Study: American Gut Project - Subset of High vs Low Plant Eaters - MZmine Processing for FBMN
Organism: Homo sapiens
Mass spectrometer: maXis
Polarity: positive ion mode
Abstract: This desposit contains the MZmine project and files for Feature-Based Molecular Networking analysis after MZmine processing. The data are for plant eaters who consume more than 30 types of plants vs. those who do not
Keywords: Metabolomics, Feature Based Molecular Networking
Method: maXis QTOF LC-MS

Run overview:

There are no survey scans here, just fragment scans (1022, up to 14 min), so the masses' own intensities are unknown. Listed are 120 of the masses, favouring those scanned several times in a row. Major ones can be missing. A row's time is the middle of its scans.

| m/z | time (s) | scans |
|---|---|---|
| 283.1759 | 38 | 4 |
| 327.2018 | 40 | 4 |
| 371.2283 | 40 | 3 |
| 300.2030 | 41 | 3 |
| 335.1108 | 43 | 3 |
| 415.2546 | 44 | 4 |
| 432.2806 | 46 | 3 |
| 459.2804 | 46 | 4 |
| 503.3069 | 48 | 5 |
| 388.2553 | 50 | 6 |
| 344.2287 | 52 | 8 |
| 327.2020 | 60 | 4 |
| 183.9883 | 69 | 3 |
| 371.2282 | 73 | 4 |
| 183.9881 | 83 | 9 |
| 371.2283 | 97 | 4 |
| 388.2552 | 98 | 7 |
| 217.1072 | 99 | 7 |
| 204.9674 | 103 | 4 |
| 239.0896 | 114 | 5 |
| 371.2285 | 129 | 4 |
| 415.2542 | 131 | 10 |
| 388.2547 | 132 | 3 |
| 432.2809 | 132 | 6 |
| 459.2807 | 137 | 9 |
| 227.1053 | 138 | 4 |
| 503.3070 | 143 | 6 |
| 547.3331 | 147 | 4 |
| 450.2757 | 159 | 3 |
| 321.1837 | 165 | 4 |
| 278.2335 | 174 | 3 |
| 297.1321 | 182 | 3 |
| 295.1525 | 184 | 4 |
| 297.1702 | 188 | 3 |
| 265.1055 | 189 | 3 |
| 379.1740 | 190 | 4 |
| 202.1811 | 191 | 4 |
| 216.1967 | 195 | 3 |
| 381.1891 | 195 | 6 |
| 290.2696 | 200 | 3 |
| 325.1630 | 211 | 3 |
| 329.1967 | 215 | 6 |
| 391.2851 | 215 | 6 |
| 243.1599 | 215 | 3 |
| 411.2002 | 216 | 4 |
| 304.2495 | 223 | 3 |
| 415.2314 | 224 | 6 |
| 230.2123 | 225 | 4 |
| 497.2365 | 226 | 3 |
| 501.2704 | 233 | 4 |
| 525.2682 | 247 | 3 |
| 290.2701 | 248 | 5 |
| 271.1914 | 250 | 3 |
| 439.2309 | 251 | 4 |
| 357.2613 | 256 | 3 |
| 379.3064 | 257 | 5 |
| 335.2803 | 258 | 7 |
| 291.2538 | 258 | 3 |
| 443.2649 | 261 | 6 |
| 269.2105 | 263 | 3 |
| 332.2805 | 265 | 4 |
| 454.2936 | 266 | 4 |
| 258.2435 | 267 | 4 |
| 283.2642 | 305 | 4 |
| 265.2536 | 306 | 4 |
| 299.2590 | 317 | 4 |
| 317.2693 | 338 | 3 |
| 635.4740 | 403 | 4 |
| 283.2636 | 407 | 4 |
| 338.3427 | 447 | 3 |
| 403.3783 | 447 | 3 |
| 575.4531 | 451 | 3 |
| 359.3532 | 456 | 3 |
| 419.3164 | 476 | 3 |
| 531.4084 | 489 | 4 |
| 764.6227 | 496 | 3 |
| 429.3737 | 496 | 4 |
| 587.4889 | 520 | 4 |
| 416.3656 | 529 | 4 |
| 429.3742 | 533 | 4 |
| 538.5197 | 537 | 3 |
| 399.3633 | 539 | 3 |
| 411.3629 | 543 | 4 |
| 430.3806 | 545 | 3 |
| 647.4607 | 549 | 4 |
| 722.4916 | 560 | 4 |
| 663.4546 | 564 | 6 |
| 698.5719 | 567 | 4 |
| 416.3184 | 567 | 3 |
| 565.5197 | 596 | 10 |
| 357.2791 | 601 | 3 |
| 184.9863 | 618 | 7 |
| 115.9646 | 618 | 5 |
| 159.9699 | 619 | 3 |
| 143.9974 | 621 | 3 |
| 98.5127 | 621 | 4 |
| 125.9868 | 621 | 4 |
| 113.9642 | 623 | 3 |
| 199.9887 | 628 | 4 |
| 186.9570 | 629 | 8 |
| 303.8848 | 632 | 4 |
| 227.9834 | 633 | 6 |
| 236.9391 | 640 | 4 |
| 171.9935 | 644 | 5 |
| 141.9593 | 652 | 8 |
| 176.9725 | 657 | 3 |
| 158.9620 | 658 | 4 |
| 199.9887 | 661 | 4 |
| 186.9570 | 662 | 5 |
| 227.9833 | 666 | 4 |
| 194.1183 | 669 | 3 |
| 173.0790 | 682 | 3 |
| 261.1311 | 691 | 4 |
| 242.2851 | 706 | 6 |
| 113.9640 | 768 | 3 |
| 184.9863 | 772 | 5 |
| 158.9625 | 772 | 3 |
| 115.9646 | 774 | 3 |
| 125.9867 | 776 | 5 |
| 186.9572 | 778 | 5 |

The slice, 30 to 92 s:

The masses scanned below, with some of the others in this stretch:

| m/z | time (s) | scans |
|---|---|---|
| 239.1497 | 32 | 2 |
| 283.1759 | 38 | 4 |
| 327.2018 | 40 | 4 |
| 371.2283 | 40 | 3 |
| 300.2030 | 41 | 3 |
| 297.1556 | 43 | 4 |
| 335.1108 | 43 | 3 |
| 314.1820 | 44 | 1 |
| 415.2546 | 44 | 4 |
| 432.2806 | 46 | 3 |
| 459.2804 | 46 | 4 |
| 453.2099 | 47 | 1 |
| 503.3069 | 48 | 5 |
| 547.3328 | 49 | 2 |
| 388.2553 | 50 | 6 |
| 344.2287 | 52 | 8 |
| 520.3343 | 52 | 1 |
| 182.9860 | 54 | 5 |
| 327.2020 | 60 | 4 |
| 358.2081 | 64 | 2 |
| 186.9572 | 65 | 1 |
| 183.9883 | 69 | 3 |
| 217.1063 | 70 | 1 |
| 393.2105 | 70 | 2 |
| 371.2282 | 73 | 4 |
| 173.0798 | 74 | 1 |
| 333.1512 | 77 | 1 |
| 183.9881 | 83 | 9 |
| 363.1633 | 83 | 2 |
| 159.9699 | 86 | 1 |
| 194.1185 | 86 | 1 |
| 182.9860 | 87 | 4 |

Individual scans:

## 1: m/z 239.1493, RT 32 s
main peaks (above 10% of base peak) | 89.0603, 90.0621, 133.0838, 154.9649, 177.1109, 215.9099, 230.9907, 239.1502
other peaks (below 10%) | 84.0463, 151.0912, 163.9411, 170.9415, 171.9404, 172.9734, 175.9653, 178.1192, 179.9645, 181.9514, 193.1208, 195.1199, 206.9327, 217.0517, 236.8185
Tentatively pentaethylene glycol, OCCOCCOCCOCCOCCO (C10H22O6, [M+H]+).

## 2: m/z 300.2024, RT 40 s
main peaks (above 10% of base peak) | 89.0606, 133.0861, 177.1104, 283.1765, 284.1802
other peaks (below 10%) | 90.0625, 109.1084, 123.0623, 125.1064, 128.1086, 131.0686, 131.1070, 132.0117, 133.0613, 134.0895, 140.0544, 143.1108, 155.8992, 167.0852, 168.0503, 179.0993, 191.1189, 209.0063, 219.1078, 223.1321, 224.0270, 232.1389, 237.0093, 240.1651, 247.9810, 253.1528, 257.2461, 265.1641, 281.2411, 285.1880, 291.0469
Precursor loses NH3 to 283.1765. Ion formula probably C12H30NO7+. This ion alone may not settle the call.

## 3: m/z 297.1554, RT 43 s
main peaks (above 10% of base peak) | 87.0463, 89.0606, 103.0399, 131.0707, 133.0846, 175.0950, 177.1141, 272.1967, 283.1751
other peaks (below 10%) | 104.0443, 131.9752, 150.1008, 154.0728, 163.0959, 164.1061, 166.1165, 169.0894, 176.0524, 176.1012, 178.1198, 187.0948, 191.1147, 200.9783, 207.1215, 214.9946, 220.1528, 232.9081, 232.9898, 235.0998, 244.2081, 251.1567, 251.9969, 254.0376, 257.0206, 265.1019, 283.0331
Fragments: 103.0399 C4H7O3+, 89.0606 C4H9O2+. Ion formula probably C12H25O8+.

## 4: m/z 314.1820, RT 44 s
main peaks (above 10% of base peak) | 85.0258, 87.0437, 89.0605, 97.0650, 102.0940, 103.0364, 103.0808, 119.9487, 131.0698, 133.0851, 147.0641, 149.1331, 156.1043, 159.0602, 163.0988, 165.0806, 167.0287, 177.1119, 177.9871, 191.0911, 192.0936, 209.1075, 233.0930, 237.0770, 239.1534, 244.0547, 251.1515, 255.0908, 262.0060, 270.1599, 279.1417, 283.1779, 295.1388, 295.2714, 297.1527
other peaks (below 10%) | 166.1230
Low-mass fragments fit 89.0605 C4H9O2+, 87.0437 C4H7O2+.

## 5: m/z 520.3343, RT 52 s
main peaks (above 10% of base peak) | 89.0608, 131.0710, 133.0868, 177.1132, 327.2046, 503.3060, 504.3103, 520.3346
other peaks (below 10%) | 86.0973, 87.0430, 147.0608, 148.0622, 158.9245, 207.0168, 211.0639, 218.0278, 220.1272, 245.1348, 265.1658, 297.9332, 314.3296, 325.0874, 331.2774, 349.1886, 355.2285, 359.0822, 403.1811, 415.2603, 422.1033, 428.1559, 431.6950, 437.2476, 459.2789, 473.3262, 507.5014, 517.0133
Fragments: 503.3060 C22H47O12+, 327.2046 C14H31O8+, 177.1132 C8H17O4+, 133.0868 C6H13O3+, 131.0710 C6H11O3+, 89.0608 C4H9O2+. [M+NH4]+ of C22H46O12, probably undecaethylene glycol, OCCOCCOCCOCCOCCOCCOCCOCCOCCOCCOCCO. Likely class: Organooxygen compounds.
Chance of each structure for C22H46O12 [M+NH4]+: undecaethylene glycol, OCCOCCOCCOCCOCCOCCOCCOCCOCCOCCOCCO 0.87; something else 0.13

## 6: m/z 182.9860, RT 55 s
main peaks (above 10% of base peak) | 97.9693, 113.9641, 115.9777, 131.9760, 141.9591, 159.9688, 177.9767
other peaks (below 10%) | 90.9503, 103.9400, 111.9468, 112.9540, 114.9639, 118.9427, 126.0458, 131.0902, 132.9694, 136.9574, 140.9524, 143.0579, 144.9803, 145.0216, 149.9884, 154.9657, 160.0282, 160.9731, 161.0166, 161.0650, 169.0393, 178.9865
Likely inorganic or metal-containing ion.

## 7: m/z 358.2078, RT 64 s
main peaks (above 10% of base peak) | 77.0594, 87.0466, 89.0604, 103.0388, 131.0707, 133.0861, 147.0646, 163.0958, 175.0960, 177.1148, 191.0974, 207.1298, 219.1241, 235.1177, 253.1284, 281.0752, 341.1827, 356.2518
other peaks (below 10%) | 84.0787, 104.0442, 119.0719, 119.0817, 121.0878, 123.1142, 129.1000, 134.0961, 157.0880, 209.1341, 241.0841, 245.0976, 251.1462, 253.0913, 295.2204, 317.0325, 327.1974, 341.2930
Likely magnesium adduct ion: MgC16H33N3O2Cl+.

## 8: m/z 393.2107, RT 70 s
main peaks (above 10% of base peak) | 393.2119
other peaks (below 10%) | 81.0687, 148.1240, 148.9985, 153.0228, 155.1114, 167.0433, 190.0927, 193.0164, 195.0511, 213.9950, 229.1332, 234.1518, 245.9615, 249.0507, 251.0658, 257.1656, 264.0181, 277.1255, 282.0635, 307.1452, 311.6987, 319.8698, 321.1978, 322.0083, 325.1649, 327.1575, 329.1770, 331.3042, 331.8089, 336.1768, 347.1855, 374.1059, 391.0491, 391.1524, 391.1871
Ion formula probably C16H34NaO9+. This ion alone may not settle the call.

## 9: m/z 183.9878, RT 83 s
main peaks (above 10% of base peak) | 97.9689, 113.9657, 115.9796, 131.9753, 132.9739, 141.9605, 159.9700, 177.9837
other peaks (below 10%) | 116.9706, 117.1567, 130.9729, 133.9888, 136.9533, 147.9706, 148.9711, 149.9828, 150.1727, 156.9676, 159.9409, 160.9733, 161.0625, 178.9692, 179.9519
Likely inorganic or metal-containing ion.

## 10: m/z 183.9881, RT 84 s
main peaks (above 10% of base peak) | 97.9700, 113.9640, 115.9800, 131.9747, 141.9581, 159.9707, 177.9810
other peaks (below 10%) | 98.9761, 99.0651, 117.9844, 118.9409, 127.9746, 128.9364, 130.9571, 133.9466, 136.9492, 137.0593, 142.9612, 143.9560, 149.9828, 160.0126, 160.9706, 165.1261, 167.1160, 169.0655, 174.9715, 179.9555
Likely inorganic or metal-containing ion.

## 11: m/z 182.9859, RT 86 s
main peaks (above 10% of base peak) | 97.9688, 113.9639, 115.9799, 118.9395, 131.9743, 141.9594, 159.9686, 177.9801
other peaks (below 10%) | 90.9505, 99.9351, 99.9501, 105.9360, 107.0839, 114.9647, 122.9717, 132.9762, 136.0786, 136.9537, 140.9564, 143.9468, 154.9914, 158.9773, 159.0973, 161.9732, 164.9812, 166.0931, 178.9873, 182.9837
Likely inorganic or metal-containing ion.

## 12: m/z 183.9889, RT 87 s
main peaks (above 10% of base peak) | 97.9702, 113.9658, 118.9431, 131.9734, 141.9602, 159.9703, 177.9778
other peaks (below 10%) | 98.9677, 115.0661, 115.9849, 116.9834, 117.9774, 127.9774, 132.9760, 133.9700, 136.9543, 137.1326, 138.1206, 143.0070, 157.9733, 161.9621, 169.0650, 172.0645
Likely inorganic or metal-containing ion.

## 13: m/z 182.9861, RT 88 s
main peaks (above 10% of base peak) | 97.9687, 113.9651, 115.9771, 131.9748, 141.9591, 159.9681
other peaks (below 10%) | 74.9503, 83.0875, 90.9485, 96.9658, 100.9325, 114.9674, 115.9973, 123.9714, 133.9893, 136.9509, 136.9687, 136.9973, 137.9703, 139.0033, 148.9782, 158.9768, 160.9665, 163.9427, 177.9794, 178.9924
Likely inorganic or metal-containing ion.

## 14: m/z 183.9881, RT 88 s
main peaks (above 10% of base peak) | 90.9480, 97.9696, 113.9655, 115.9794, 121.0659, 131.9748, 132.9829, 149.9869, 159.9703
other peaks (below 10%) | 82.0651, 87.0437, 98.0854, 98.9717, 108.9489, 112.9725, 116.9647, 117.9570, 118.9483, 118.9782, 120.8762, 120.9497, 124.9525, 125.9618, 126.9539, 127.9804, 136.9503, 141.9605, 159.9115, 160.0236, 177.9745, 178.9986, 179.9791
Likely inorganic or metal-containing ion.

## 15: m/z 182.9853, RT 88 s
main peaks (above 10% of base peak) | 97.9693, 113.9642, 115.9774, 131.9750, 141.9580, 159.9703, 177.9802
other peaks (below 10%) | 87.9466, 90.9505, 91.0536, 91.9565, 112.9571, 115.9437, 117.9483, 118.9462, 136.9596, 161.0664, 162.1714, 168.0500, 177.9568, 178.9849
Likely inorganic or metal-containing ion.

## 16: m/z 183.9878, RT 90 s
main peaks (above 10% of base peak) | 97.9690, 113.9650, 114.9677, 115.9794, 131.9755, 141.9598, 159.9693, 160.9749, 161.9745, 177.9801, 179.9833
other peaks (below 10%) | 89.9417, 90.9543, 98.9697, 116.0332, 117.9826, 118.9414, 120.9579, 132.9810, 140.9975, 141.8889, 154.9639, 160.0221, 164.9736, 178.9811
Likely inorganic or metal-containing ion.

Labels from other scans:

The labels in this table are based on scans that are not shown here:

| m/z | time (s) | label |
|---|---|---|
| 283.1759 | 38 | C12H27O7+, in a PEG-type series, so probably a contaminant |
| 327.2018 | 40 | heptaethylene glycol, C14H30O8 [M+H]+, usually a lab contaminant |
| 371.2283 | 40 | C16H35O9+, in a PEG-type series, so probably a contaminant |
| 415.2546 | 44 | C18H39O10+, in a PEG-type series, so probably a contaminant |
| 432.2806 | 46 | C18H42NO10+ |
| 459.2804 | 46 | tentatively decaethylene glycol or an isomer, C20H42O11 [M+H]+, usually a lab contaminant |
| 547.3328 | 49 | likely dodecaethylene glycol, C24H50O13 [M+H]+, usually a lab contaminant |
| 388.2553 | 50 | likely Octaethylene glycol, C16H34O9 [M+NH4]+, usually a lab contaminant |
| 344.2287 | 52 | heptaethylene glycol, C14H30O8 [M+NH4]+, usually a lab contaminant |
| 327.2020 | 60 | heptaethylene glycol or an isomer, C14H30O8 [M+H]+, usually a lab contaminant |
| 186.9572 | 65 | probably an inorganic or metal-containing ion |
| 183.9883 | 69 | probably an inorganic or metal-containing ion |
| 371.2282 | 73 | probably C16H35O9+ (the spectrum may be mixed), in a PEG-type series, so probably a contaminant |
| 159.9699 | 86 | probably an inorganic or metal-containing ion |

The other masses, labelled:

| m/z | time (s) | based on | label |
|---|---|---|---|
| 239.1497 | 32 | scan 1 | tentatively pentaethylene glycol, C10H22O6 [M+H]+, usually a lab contaminant |
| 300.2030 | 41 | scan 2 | tentatively C12H30NO7+ |
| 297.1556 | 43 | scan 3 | tentatively C12H25O8+ |
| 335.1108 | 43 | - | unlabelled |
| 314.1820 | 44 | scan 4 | unlabelled |
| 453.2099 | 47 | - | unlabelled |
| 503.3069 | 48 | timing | probably [M+H]+ of the molecule that gives 520.3343 (likely undecaethylene glycol), usually a lab contaminant |
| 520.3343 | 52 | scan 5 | likely undecaethylene glycol, C22H46O12 [M+NH4]+, usually a lab contaminant |
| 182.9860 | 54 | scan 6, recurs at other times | probably an inorganic or metal-containing ion (perhaps background, or a peak's tail) |
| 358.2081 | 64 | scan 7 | probably a magnesium adduct ion |
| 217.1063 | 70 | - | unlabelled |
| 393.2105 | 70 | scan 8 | tentatively C16H34NaO9+ |
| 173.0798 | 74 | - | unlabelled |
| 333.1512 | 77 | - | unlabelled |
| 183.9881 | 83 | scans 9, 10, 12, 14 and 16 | probably an inorganic or metal-containing ion |
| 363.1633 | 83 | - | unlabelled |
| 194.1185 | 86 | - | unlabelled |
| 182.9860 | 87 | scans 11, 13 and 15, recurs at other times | probably an inorganic or metal-containing ion (perhaps background, or a peak's tail) |

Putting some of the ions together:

- At 52 s, 2 masses probably come from one molecule, likely undecaethylene glycol (C22H46O12), usually a lab contaminant: 520.3343 [M+NH4]+ and 503.3069 [M+H]+.